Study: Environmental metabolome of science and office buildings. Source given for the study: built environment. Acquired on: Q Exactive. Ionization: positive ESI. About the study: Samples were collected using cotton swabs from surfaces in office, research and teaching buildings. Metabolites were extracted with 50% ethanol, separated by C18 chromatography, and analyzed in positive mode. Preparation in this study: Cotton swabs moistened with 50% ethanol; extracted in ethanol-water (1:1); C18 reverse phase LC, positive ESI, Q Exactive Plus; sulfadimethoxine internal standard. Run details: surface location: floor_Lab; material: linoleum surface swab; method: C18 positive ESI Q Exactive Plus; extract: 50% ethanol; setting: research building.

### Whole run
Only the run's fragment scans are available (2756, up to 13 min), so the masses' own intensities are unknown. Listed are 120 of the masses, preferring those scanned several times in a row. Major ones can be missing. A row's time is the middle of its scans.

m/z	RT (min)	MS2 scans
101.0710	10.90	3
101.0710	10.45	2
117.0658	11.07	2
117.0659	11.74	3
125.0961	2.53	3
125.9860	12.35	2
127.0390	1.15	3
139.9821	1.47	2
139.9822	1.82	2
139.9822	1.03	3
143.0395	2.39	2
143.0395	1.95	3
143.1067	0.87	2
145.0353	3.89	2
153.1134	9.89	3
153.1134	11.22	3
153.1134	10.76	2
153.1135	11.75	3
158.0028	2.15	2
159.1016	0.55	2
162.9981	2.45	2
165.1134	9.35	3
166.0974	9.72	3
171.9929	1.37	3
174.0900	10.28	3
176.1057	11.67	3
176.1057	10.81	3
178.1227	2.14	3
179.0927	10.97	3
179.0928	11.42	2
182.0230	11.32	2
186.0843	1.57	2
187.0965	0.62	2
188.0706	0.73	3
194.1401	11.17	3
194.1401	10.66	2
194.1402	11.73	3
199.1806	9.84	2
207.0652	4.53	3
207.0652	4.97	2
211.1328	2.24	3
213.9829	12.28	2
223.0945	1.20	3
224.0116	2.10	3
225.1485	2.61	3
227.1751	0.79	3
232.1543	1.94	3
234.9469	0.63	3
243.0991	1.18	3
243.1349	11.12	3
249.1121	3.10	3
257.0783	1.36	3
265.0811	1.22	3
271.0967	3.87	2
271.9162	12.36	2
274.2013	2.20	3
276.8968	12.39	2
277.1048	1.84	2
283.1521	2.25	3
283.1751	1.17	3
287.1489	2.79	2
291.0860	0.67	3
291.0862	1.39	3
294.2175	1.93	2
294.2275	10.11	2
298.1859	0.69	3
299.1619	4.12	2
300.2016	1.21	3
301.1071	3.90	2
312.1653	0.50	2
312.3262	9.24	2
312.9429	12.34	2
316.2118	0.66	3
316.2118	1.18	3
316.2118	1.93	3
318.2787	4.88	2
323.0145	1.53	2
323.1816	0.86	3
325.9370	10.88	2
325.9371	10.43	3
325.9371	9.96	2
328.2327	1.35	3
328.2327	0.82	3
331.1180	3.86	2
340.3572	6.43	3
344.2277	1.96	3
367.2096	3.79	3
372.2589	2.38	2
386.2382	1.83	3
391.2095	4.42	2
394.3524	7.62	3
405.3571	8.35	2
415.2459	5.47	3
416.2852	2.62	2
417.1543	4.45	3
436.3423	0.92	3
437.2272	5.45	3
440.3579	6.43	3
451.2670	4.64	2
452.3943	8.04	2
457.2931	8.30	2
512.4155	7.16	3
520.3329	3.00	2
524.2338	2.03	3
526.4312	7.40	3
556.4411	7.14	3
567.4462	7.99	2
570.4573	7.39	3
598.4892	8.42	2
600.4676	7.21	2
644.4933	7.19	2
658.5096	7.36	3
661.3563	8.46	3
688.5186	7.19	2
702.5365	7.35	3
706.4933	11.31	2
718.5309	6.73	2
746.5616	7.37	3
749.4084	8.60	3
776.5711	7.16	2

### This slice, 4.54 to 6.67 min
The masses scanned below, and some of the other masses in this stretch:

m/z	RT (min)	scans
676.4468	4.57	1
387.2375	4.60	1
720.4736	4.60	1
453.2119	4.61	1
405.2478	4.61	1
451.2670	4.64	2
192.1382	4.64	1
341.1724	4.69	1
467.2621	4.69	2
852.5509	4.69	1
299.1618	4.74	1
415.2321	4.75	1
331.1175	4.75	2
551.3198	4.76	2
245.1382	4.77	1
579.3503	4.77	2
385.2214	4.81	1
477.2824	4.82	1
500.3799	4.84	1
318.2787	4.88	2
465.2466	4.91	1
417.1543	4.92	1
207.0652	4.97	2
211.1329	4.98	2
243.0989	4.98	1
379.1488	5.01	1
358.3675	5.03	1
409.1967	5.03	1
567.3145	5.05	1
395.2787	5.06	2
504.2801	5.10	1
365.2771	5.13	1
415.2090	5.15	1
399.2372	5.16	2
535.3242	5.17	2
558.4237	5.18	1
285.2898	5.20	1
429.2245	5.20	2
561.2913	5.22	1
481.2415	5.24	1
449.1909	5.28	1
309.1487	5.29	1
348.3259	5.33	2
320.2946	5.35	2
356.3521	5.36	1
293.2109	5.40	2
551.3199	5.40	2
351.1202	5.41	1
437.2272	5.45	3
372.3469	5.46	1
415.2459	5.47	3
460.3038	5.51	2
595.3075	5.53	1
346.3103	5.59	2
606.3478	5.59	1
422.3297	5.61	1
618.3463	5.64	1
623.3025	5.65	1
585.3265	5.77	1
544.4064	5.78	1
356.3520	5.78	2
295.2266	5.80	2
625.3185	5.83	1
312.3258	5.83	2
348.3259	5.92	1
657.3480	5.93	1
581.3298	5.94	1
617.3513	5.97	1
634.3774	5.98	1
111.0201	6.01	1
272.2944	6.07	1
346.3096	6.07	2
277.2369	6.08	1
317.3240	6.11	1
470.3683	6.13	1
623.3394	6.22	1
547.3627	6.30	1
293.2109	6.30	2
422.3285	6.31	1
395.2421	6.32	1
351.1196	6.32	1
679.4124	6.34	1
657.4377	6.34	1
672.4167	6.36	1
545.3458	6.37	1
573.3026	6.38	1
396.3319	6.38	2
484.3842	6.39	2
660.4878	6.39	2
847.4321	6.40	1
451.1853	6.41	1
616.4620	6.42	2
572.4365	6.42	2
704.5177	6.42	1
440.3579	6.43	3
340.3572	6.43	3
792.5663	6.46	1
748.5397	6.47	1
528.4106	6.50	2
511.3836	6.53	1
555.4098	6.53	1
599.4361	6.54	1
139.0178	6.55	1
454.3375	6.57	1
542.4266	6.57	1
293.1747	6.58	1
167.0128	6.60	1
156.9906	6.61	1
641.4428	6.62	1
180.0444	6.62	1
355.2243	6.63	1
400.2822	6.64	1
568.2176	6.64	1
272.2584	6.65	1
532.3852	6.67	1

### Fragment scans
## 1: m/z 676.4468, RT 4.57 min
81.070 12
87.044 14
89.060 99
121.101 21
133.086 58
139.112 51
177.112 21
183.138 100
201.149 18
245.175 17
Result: C31H66NO14+; most likely C31H62O14 as [M+NH4]+. No structure assigned. (p = 0.94).
Assigned peaks:
  81.070 C6H9+
  87.044 C4H7O2+
  89.060 C4H9O2+
  121.101 C9H13+
  133.086 C6H13O3+
  139.112 C9H15O+
  177.112 C8H17O4+
  183.138 C11H19O2+
  201.149 C11H21O3+
  245.175 C13H25O4+

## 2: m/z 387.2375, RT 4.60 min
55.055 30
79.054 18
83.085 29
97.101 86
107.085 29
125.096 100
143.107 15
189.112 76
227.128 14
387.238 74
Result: Composition C20H35O7+; not identified further. (p = 1.00).
Assigned peaks:
  55.055 C4H7+
  79.054 C6H7+
  83.085 C6H11+
  97.101 C7H13+
  107.085 C8H11+
  125.096 C8H13O+
  143.107 C8H15O2+
  189.112 C9H17O4+
  227.128 C12H19O4+
  387.238 C20H35O7+ precursor

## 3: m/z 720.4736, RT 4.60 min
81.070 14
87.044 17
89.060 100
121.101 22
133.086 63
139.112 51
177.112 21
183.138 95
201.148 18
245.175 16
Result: C33H70NO15+; most likely C33H66O15 as [M+NH4]+. No structure assigned. (p = 0.94).
Assigned peaks:
  81.070 C6H9+
  87.044 C4H7O2+
  89.060 C4H9O2+
  121.101 C9H13+
  133.086 C6H13O3+
  139.112 C9H15O+
  177.112 C8H17O4+
  183.138 C11H19O2+
  201.148 C11H21O3+
  245.175 C13H25O4+

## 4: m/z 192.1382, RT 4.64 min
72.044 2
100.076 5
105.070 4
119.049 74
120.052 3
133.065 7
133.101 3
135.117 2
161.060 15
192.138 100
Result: Composition C12H18NO+; not identified further. (p = 1.00).
Assigned peaks:
  100.076 C5H10NO+ (loss of C7H8)
  105.070 C8H9+ (loss of C4H9NO)
  119.049 C8H7O+ (loss of C4H11N)
  133.065 C9H9O+ (loss of C3H9N)
  192.138 C12H18NO+ precursor

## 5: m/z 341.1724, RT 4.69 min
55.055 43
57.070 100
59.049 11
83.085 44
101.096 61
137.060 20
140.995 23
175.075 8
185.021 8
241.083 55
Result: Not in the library, but it fragments like Bis(2-butoxyethyl) hydrogen phosphate (CCCCOCCOP(=O)(O)OCCOCCCC) offset by +42.0106 = +C2H2O. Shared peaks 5, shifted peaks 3. Formula C14H29O7P, [M+H]+. Treat the relationship as a lead only.
Assigned peaks:
  55.055 C4H7+
  57.070 C4H9+
  59.049 C3H7O+
  83.085 C6H11+
  101.096 C6H13O+
  140.995 C2H6O5P+
  185.021 C4H10O6P+
  241.083 C8H18O6P+

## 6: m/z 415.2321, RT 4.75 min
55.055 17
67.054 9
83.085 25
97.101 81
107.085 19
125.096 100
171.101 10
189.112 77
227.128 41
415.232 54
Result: Composition C21H35O8+; not identified further. (p = 0.94).
Assigned peaks:
  55.055 C4H7+
  67.054 C5H7+
  83.085 C6H11+
  97.101 C7H13+
  107.085 C8H11+
  125.096 C8H13O+
  171.101 C9H15O3+
  189.112 C9H17O4+
  227.128 C12H19O4+
  415.232 C21H35O8+ precursor

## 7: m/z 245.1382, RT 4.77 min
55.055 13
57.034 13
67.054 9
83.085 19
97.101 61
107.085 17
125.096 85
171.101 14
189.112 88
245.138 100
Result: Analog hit: Diethyl 2-methyl-3-oxosuccinate | CCOC(=O)C(=O)C(C)C(=O)OCC | [M+H]+ | delta +42.0470 | +C3H6. (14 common, 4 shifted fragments) That gives C12H20O5 ([M+H]+). The formula is firmer than the structure.
Assigned peaks:
  55.055 C4H7+
  57.034 C3H5O+
  67.054 C5H7+
  83.085 C6H11+
  97.101 C7H13+
  107.085 C8H11+
  125.096 C8H13O+
  171.101 C9H15O3+ (loss of C3H6O2)
  189.112 C9H17O4+ (loss of C3H4O)
  245.138 C12H21O5+ precursor

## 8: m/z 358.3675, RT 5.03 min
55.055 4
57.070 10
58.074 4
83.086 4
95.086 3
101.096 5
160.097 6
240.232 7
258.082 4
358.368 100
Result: Ion formula probably C22H48NO2+. A better scan would help confirm this. (p = 0.75).
Assigned peaks:
  55.055 C4H7+
  57.070 C4H9+
  83.086 C6H11+
  95.086 C7H11+
  101.096 C6H13O+
  358.368 C22H48NO2+ precursor

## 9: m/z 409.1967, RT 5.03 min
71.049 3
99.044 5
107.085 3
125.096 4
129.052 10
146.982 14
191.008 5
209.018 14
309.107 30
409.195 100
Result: C16H35NaO8P+; most likely C16H35O8P as [M+Na]+. No structure assigned. (p = 0.93).
Assigned peaks:
  71.049 C4H7O+
  99.044 C5H7O2+
  107.085 C8H11+
  125.096 C8H13O+
  129.052 C4H10NaO3+
  146.982 C2H5NaO4P+
  191.008 C4H9NaO5P+
  209.018 C4H11NaO6P+
  309.107 C10H23NaO7P+
  409.195 C16H35NaO8P+ precursor
Possible structures for C16H35O8P [M+Na]+ (probability):
  CCCCOCCOP(=O)(OCCOCCO)OCCOCCCC (in silico) 14%
  bis[2-(2-butoxyethoxy)ethyl] hydrogen phosphate, CCCCOCCOCCOP(=O)(O)OCCOCCOCCCC 3%
  other 83%

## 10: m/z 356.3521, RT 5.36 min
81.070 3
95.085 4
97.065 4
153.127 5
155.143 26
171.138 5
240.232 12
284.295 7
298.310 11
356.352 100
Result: Ion formula probably C22H46NO2+. (p = 0.56).
Assigned peaks:
  81.070 C6H9+
  95.085 C7H11+
  97.065 C6H9O+
  153.127 C10H17O+
  155.143 C10H19O+
  171.138 C10H19O2+
  240.232 C15H30NO+
  284.295 C18H38NO+ (loss of C4H8O)
  298.310 C19H40NO+ (loss of C3H6O)
  356.352 C22H46NO2+ precursor

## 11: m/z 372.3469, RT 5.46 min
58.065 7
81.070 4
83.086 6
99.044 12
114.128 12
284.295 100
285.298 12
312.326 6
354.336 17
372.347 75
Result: Ion formula probably C22H46NO3+. (p = 0.79).
Assigned peaks:
  58.065 C3H8N+
  81.070 C6H9+
  83.086 C6H11+
  99.044 C5H7O2+
  114.128 C7H16N+
  284.295 C18H38NO+ (loss of C4H8O2)
  312.326 C20H42NO+ (loss of C2H4O2)
  354.336 C22H44NO2+ (loss of H2O)
  372.347 C22H46NO3+ precursor

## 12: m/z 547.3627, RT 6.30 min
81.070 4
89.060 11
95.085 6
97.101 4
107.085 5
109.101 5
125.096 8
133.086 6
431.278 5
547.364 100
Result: Ion C32H51O7+; neutral C32H50O7, RDBE 8; structure open.
Assigned peaks:
  81.070 C6H9+
  95.085 C7H11+
  97.101 C7H13+
  107.085 C8H11+
  109.101 C8H13+
  125.096 C8H13O+
  431.278 C26H39O5+
  547.364 C32H51O7+ precursor

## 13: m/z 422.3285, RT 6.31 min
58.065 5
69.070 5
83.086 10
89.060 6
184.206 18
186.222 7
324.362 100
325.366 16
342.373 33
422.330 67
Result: Neutral losses: SO3 to 342.373. Low-mass fragments fit 89.060 C4H9O2+, 83.086 C6H11+, 69.070 C5H9+, 58.065 C3H8N+. No confident formula. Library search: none.

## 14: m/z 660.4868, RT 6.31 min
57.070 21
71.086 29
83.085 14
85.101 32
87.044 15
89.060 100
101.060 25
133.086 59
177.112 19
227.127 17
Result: Tentatively CCCCCCCCCCOCCOCCOCCOCCOCCOCCOCCOCCOCCOCCOCCO or a related isomer (C32H66O12, [M+NH4]+). (p = 0.51).
Assigned peaks:
  57.070 C4H9+
  71.086 C5H11+
  83.085 C6H11+
  85.101 C6H13+
  87.044 C4H7O2+
  89.060 C4H9O2+
  101.060 C5H9O2+
  133.086 C6H13O3+
  177.112 C8H17O4+
  227.127 C12H19O4+
Possible structures for C32H66O12 [M+NH4]+ (probability):
  CCCCCCCCCCOCCOCCOCCOCCOCCOCCOCCOCCOCCOCCOCCO 37%
  other 63%

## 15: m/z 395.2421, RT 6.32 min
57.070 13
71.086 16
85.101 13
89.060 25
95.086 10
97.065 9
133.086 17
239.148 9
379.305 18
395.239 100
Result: Ion formula probably C20H36NaO6+. A better scan would help confirm this. (p = 0.72).
Assigned peaks:
  57.070 C4H9+
  71.086 C5H11+
  85.101 C6H13+
  89.060 C4H9O2+
  95.086 C7H11+
  97.065 C6H9O+
  133.086 C6H13O3+
  239.148 C10H23O6+
  395.239 C20H36NaO6+ precursor

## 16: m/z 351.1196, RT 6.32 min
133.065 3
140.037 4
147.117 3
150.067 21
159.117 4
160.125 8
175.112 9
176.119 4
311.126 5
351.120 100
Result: Tentatively 2-(2-benzoyloxyethoxy)ethyl 4-methylbenzoate, Cc1ccc(C(=O)OCCOCCOC(=O)c2ccccc2)cc1 (C19H20O5, [M+Na]+). (p = 0.54). Class: Benzene and substituted derivatives. This ion alone may not settle the call.
Assigned peaks:
  133.065 C9H9O+
  147.117 C11H15+
  150.067 C9H10O2+•
  159.117 C12H15+
  160.125 C12H16+•
  175.112 C12H15O+
  176.119 C12H16O+•
  351.120 C19H20NaO5+ precursor

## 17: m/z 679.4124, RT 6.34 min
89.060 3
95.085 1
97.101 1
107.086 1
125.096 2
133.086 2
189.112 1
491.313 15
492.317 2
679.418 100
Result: Low-mass fragments fit 133.086 C6H13O3+, 125.096 C8H13O+, 107.086 C8H11+, 97.101 C7H13+, 95.085 C7H11+, 89.060 C4H9O2+. Commonly read as 89.060 (polyethylene glycol unit), though other structures fit. No confident formula. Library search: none.

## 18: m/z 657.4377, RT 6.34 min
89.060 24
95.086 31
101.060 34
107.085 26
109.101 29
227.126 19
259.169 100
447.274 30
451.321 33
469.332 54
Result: Ranked ion formulas (unconfirmed): C39H61O8+, score 0.68. If right, neutral C39H60O8, [M+H]+. If C39H61O8+: assigned product ions: 469.332 C30H45O4+, 451.321 C30H43O3+, 447.274 C26H39O6+, 259.169 C17H23O2+, 109.101 C8H13+, 107.085 C8H11+, 101.060 C5H9O2+, 95.086 C7H11+. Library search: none.

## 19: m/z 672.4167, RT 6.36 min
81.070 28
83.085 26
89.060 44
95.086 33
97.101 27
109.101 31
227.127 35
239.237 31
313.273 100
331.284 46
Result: Ion formula probably C31H62NO14+.
Assigned peaks:
  81.070 C6H9+
  83.085 C6H11+
  89.060 C4H9O2+
  95.086 C7H11+
  97.101 C7H13+
  109.101 C8H13+
  227.127 C12H19O4+
  239.237 C16H31O+
  313.273 C19H37O3+
  331.284 C19H39O4+

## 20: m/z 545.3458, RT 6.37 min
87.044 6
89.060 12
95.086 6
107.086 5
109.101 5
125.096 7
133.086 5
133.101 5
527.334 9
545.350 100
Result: Ion formula probably C32H49O7+. A better scan would help confirm this. (p = 0.88).
Assigned peaks:
  87.044 C4H7O2+
  95.086 C7H11+
  107.086 C8H11+
  109.101 C8H13+
  125.096 C8H13O+
  133.101 C10H13+
  545.350 C32H49O7+ precursor

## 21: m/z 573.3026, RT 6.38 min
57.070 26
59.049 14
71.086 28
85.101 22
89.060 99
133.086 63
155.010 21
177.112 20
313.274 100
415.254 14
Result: A weak lead: LPI 16:0, C25H49O12P, [M+H]+. A better scan would help confirm this. (p = 0.66).
Assigned peaks:
  57.070 C4H9+
  59.049 C3H7O+
  71.086 C5H11+
  85.101 C6H13+
  89.060 C4H9O2+
  133.086 C6H13O3+
  155.010 C3H8O5P+
  177.112 C8H17O4+
  313.274 C19H37O3+

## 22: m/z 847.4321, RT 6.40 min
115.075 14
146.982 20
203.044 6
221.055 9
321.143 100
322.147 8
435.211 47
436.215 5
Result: Ion formula probably C36H74NaO16P2+. (p = 0.80).
Assigned peaks:
  115.075 C6H11O2+
  146.982 C2H5NaO4P+
  203.044 C6H13NaO4P+
  221.055 C6H15NaO5P+
  321.143 C12H27NaO6P+
Possible structures for C18H37O8P [2M+Na]+ (probability):
  CCCCOCCOP(=O)(OCCOCCCC)OCCOC(=O)CCC (in silico) 14%
  CCCCOCCOP(=O)(OCCOCCCC)OCCOC(=O)C(C)C (in silico) 4%
  bis(2-butoxyethyl) 2-(4-oxobutoxy)ethyl phosphate, CCCCOCCOP(=O)(OCCOCCCC)OCCOCCCC=O 4%
  other 78%

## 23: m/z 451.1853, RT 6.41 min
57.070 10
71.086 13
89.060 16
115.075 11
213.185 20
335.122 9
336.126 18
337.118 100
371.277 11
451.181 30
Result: Low-mass fragments fit 115.075 C6H11O2+, 89.060 C4H9O2+, 71.086 C5H11+, 57.070 C4H9+. Commonly read as 89.060 (polyethylene glycol unit), though other structures fit. Ranked ion formulas (unconfirmed): C21H33NaO7P+, score 0.22. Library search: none.

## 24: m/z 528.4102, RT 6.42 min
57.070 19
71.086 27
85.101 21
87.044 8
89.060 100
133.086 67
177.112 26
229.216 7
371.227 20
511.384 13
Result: Likely CCCCCCCCCCOCCOCCOCCOCCOCCOCCOCCOCCO or a close isomer (C26H54O9, [M+NH4]+). (p = 0.70).
Assigned peaks:
  57.070 C4H9+
  71.086 C5H11+
  85.101 C6H13+
  87.044 C4H7O2+
  89.060 C4H9O2+
  133.086 C6H13O3+
  177.112 C8H17O4+
  229.216 C14H29O2+
  371.227 C16H35O9+
  511.384 C26H55O9+ (loss of NH3)

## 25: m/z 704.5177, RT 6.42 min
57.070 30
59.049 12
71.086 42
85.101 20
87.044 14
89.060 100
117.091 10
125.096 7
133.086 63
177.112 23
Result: Tentatively CCCCCCCCCCOCCOCCOCCOCCOCCOCCOCCOCCOCCOCCOCCOCCO or a related isomer (C34H70O13, [M+NH4]+). (p = 0.55).
Assigned peaks:
  57.070 C4H9+
  59.049 C3H7O+
  71.086 C5H11+
  85.101 C6H13+
  87.044 C4H7O2+
  89.060 C4H9O2+
  117.091 C6H13O2+
  125.096 C8H13O+
  133.086 C6H13O3+
  177.112 C8H17O4+

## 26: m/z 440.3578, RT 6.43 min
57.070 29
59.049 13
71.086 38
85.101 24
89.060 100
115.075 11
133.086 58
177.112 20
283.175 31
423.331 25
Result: Tentatively CCCCCCCCCCOCCOCCOCCOCCOCCOCCO or a related isomer (C22H46O7, [M+NH4]+). (p = 0.62).
Assigned peaks:
  57.070 C4H9+
  59.049 C3H7O+
  71.086 C5H11+
  85.101 C6H13+
  89.060 C4H9O2+
  115.075 C6H11O2+
  133.086 C6H13O3+
  177.112 C8H17O4+
  283.175 C12H27O7+
  423.331 C22H47O7+ (loss of NH3)

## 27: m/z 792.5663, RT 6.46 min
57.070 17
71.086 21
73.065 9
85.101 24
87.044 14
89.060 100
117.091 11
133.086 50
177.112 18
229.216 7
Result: Likely CCCCCCCCCCOCCOCCOCCOCCOCCOCCOCCOCCOCCOCCOCCOCCOCCOCCO or a close isomer (C38H78O15, [M+NH4]+). (p = 0.71).
Assigned peaks:
  57.070 C4H9+
  71.086 C5H11+
  73.065 C4H9O+
  85.101 C6H13+
  87.044 C4H7O2+
  89.060 C4H9O2+
  117.091 C6H13O2+
  133.086 C6H13O3+
  177.112 C8H17O4+
  229.216 C14H29O2+

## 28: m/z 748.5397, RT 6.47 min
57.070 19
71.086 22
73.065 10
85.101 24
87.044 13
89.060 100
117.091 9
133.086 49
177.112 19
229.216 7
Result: Tentatively CCCCCCCCCCOCCOCCOCCOCCOCCOCCOCCOCCOCCOCCOCCOCCOCCO or a related isomer (C36H74O14, [M+NH4]+). (p = 0.60). Class: Organooxygen compounds.
Assigned peaks:
  57.070 C4H9+
  71.086 C5H11+
  73.065 C4H9O+
  85.101 C6H13+
  87.044 C4H7O2+
  89.060 C4H9O2+
  117.091 C6H13O2+
  133.086 C6H13O3+
  177.112 C8H17O4+
  229.216 C14H29O2+

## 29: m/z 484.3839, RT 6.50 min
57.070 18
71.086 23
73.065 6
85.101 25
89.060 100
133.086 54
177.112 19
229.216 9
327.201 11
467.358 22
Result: Tentatively CCCCCCCCCCOCCOCCOCCOCCOCCOCCOCCO or a related isomer (C24H50O8, [M+NH4]+). (p = 0.68). Class: Organooxygen compounds.
Assigned peaks:
  57.070 C4H9+
  71.086 C5H11+
  73.065 C4H9O+
  85.101 C6H13+
  89.060 C4H9O2+
  133.086 C6H13O3+
  177.112 C8H17O4+
  229.216 C14H29O2+
  327.201 C14H31O8+
  467.358 C24H51O8+ (loss of NH3)

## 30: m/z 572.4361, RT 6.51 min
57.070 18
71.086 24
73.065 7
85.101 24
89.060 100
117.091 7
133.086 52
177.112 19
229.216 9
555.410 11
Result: Tentatively CCCCCCCCCCOCCOCCOCCOCCOCCOCCOCCOCCOCCO or a related isomer (C28H58O10, [M+NH4]+). (p = 0.54). Class: Organooxygen compounds.
Assigned peaks:
  57.070 C4H9+
  71.086 C5H11+
  73.065 C4H9O+
  85.101 C6H13+
  89.060 C4H9O2+
  117.091 C6H13O2+
  133.086 C6H13O3+
  177.112 C8H17O4+
  229.216 C14H29O2+
  555.410 C28H59O10+ (loss of NH3)

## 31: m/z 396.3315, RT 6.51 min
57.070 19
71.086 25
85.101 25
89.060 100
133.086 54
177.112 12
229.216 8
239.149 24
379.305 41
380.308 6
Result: Tentatively 2-[2-[2-[2-(2-decoxyethoxy)ethoxy]ethoxy]ethoxy]ethanol, CCCCCCCCCCOCCOCCOCCOCCOCCO or a related isomer (C20H42O6, [M+NH4]+). (p = 0.53).
Assigned peaks:
  57.070 C4H9+
  71.086 C5H11+
  85.101 C6H13+
  89.060 C4H9O2+
  133.086 C6H13O3+
  177.112 C8H17O4+
  239.149 C10H23O6+
  379.305 C20H43O6+ (loss of NH3)

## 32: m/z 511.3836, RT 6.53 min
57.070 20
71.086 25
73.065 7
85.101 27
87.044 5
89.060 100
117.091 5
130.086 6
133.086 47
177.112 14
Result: Elutes with scan 24, and the two masses fit one molecule, C26H54O9, as [M+NH4]+ there and [M+H]+ here. Tentatively CCCCCCCCCCOCCOCCOCCOCCOCCOCCOCCOCCO or a related isomer (C26H54O9, [M+H]+). (p = 0.62).
Assigned peaks:
  57.070 C4H9+
  71.086 C5H11+
  73.065 C4H9O+
  85.101 C6H13+
  87.044 C4H7O2+
  89.060 C4H9O2+
  117.091 C6H13O2+
  133.086 C6H13O3+
  177.112 C8H17O4+

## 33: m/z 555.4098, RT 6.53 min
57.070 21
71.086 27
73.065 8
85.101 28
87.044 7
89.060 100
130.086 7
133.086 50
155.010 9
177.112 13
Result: Tentatively CCCCCCCCCCOCCOCCOCCOCCOCCOCCOCCOCCOCCO or a related isomer (C28H58O10, [M+H]+). (p = 0.51).
Assigned peaks:
  57.070 C4H9+
  71.086 C5H11+
  73.065 C4H9O+
  85.101 C6H13+
  87.044 C4H7O2+
  89.060 C4H9O2+
  133.086 C6H13O3+
  177.112 C8H17O4+

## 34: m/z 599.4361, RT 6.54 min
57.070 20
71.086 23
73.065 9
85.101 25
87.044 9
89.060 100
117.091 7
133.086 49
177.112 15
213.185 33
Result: Tentatively CCCCCCCCCCOCCOCCOCCOCCOCCOCCOCCOCCOCCOCCO or a related isomer (C30H62O11, [M+H]+). (p = 0.59).
Assigned peaks:
  57.070 C4H9+
  71.086 C5H11+
  73.065 C4H9O+
  85.101 C6H13+
  87.044 C4H7O2+
  89.060 C4H9O2+
  117.091 C6H13O2+
  133.086 C6H13O3+
  177.112 C8H17O4+
  213.185 C13H25O2+

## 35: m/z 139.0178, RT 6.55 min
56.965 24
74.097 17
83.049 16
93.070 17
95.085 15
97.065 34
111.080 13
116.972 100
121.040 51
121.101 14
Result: No confident formula. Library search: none.

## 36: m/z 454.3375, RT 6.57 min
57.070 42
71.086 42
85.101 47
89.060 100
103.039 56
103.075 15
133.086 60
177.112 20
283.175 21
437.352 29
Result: Tentatively CCCCCCCCCCOCCOCCOCCOCCOCCOCC(=O)O or a related isomer (C22H44O8, [M+NH4]+). This ion alone may not settle the call. (p = 0.51).
Assigned peaks:
  57.070 C4H9+
  71.086 C5H11+
  85.101 C6H13+
  89.060 C4H9O2+
  103.039 C4H7O3+
  103.075 C5H11O2+
  133.086 C6H13O3+
  177.112 C8H17O4+
  283.175 C12H27O7+

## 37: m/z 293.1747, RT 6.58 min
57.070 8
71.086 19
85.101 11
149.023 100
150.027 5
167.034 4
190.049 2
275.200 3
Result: C17H25O4+; most likely C17H24O4 as [M+H]+. No structure assigned. (p = 0.98).
Assigned peaks:
  57.070 C4H9+
  71.086 C5H11+
  85.101 C6H13+
  149.023 C8H5O3+
  167.034 C8H7O4+
Possible structures for C17H24O4 [M+H]+ (probability):
  monoisononyl phthalate, CC(C)CCCCCCOC(=O)c1ccccc1C(=O)O 18%
  2-nonoxycarbonylbenzoic acid, CCCCCCCCCOC(=O)c1ccccc1C(=O)O 17%
  other 65%

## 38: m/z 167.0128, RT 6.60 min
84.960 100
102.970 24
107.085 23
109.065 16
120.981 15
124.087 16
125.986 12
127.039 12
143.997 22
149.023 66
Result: Likely calcium adduct ion: CaC5H7N2O2+. A better scan would help confirm this. (p = 0.87)

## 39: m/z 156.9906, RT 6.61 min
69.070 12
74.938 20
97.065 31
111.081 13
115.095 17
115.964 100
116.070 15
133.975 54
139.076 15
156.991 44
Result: No confident formula. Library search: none.

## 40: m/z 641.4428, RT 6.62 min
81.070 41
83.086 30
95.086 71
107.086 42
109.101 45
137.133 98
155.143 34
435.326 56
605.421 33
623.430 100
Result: Neutral losses: 2 H2O to 605.421. Ranked ion formulas (unconfirmed): C39H61O7+, score 0.73. If right, neutral C39H60O7, [M+H]+. If C39H61O7+: assigned product ions: 623.430 C39H59O6+, 605.421 C39H57O5+, 435.326 C30H43O2+, 155.143 C10H19O+, 137.133 C10H17+, 109.101 C8H13+, 107.086 C8H11+, 95.086 C7H11+, 83.086 C6H11+, 81.070 C6H9+. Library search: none.

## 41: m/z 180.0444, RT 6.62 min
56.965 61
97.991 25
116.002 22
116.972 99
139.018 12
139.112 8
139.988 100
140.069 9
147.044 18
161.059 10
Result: No confident formula. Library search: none.

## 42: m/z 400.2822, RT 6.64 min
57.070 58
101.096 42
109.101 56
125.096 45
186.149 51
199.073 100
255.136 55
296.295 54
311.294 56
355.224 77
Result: Neutral losses: C2H7N to 355.224. Low-mass fragments fit 125.096 C8H13O+, 109.101 C8H13+, 101.096 C6H13O+, 57.070 C4H9+. No confident formula. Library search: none.

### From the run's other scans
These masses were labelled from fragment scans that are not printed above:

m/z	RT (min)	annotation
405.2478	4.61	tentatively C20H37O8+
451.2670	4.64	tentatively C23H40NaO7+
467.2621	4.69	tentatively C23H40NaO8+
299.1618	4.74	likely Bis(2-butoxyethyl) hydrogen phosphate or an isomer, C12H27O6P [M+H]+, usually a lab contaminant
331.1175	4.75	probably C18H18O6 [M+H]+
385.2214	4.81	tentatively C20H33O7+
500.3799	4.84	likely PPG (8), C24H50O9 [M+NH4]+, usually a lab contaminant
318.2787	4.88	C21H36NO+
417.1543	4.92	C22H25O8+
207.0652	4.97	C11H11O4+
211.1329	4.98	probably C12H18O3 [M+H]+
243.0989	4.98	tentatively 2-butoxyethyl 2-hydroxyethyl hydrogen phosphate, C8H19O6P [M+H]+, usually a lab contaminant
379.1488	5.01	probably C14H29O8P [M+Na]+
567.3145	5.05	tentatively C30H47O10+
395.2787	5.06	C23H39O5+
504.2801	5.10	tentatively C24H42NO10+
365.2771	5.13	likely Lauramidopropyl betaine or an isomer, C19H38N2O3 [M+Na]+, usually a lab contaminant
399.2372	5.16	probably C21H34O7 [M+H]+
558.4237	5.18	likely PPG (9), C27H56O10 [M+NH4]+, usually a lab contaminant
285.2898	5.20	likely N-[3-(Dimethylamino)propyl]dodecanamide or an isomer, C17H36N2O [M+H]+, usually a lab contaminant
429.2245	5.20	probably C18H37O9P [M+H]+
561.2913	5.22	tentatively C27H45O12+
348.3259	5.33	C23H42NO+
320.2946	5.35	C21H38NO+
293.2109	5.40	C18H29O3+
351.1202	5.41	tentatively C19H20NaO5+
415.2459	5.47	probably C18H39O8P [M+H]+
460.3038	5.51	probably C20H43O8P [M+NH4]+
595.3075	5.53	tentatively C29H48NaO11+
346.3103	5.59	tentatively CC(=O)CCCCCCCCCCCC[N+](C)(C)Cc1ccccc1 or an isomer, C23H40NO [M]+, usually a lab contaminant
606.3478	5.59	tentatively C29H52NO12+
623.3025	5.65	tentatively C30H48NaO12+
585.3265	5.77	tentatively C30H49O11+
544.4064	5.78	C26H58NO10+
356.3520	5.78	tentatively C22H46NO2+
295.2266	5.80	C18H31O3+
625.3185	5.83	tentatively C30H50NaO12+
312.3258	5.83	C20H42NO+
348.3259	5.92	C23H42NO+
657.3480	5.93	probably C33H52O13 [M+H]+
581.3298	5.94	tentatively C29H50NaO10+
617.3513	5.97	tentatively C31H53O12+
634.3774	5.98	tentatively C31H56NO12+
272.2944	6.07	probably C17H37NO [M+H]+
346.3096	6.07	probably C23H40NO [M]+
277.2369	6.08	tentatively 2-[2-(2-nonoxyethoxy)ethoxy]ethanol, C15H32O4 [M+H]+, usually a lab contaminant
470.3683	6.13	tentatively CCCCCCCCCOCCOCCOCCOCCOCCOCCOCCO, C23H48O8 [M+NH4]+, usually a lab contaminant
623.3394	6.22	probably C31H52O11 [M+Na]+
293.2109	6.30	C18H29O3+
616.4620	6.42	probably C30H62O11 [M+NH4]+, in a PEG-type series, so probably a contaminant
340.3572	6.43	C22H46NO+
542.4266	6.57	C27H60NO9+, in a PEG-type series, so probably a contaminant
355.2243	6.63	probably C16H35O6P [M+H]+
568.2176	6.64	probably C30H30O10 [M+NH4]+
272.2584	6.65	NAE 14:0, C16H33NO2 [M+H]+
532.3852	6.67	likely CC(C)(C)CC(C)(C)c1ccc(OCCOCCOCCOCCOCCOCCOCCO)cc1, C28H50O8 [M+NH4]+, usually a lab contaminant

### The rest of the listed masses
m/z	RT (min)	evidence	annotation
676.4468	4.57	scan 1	probably C31H62O14 [M+NH4]+, in a PEG-type series, so probably a contaminant
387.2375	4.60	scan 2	C20H35O7+
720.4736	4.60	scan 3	probably C33H66O15 [M+NH4]+, in a PEG-type series, so probably a contaminant
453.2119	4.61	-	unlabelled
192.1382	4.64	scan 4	C12H18NO+
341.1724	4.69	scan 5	probably C14H29O7P [M+H]+
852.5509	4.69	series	likely an ethoxylated polymer, one of a series 44.026 Da apart in neutral mass
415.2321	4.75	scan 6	C21H35O8+
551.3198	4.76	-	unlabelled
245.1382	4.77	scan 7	probably C12H20O5 [M+H]+
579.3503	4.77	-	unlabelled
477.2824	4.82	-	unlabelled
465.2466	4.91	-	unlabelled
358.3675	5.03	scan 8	tentatively C22H48NO2+
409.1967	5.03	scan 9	probably C16H35O8P [M+Na]+
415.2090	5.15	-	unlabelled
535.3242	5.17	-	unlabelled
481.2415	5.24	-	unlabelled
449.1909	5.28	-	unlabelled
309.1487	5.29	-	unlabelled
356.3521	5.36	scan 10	tentatively C22H46NO2+
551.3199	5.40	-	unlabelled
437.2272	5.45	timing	probably [M+Na]+ of the molecule that gives 415.2459 (C18H39O8P)
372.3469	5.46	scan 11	tentatively C22H46NO3+
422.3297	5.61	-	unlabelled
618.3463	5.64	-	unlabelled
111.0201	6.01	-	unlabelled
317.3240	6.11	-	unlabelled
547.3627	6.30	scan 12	C32H51O7+
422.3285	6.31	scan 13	unlabelled
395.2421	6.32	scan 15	tentatively C20H36NaO6+
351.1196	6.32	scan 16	tentatively 2-(2-benzoyloxyethoxy)ethyl 4-methylbenzoate, C19H20O5 [M+Na]+, usually a lab contaminant
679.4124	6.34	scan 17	unlabelled
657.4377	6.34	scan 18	unlabelled
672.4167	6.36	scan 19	tentatively C31H62NO14+
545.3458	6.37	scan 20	tentatively C32H49O7+
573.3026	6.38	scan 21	tentatively LPI 16:0, C25H49O12P [M+H]+
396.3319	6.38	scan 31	tentatively 2-[2-[2-[2-(2-decoxyethoxy)ethoxy]ethoxy]ethoxy]ethanol or an isomer, C20H42O6 [M+NH4]+, usually a lab contaminant
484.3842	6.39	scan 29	tentatively CCCCCCCCCCOCCOCCOCCOCCOCCOCCOCCO or an isomer, C24H50O8 [M+NH4]+, usually a lab contaminant
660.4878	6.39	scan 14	tentatively CCCCCCCCCCOCCOCCOCCOCCOCCOCCOCCOCCOCCOCCOCCO or an isomer, C32H66O12 [M+NH4]+, usually a lab contaminant
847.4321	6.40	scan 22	tentatively C36H74NaO16P2+
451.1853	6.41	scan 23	unlabelled
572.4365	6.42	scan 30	tentatively CCCCCCCCCCOCCOCCOCCOCCOCCOCCOCCOCCOCCO or an isomer, C28H58O10 [M+NH4]+, usually a lab contaminant
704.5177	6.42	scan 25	tentatively CCCCCCCCCCOCCOCCOCCOCCOCCOCCOCCOCCOCCOCCOCCOCCO or an isomer, C34H70O13 [M+NH4]+, usually a lab contaminant
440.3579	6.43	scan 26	tentatively CCCCCCCCCCOCCOCCOCCOCCOCCOCCO or an isomer, C22H46O7 [M+NH4]+, usually a lab contaminant
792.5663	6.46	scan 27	likely CCCCCCCCCCOCCOCCOCCOCCOCCOCCOCCOCCOCCOCCOCCOCCOCCOCCO or an isomer, C38H78O15 [M+NH4]+, usually a lab contaminant
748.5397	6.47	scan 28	tentatively CCCCCCCCCCOCCOCCOCCOCCOCCOCCOCCOCCOCCOCCOCCOCCOCCO or an isomer, C36H74O14 [M+NH4]+, usually a lab contaminant
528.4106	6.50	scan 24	likely CCCCCCCCCCOCCOCCOCCOCCOCCOCCOCCOCCO or an isomer, C26H54O9 [M+NH4]+, usually a lab contaminant
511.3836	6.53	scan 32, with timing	probably [M+H]+ of the molecule that gives 528.4106 (likely CCCCCCCCCCOCCOCCOCCOCCOCCOCCOCCOCCO or an isomer), usually a lab contaminant
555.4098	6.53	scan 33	tentatively CCCCCCCCCCOCCOCCOCCOCCOCCOCCOCCOCCOCCO or an isomer, C28H58O10 [M+H]+, usually a lab contaminant
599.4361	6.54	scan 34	tentatively CCCCCCCCCCOCCOCCOCCOCCOCCOCCOCCOCCOCCOCCO or an isomer, C30H62O11 [M+H]+, usually a lab contaminant
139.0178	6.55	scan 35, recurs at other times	unlabelled (perhaps background, or a peak's tail)
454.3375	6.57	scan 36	tentatively CCCCCCCCCCOCCOCCOCCOCCOCCOCC(=O)O or an isomer, C22H44O8 [M+NH4]+, usually a lab contaminant
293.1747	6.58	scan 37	probably C17H24O4 [M+H]+
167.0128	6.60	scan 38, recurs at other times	probably a calcium adduct ion (perhaps background, or a peak's tail)
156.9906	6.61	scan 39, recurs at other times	unlabelled (perhaps background, or a peak's tail)
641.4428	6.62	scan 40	unlabelled
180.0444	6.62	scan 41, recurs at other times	unlabelled (perhaps background, or a peak's tail)
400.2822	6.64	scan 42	unlabelled

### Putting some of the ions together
- At 5.47 min, 2 masses probably come from one molecule, C18H39O8P: 415.2459 [M+H]+ and 437.2272 [M+Na]+.
- At 6.50 min, 2 masses probably come from one molecule, likely CCCCCCCCCCOCCOCCOCCOCCOCCOCCOCCOCCO or an isomer (C26H54O9), usually a lab contaminant: 528.4106 [M+NH4]+ and 511.3836 [M+H]+.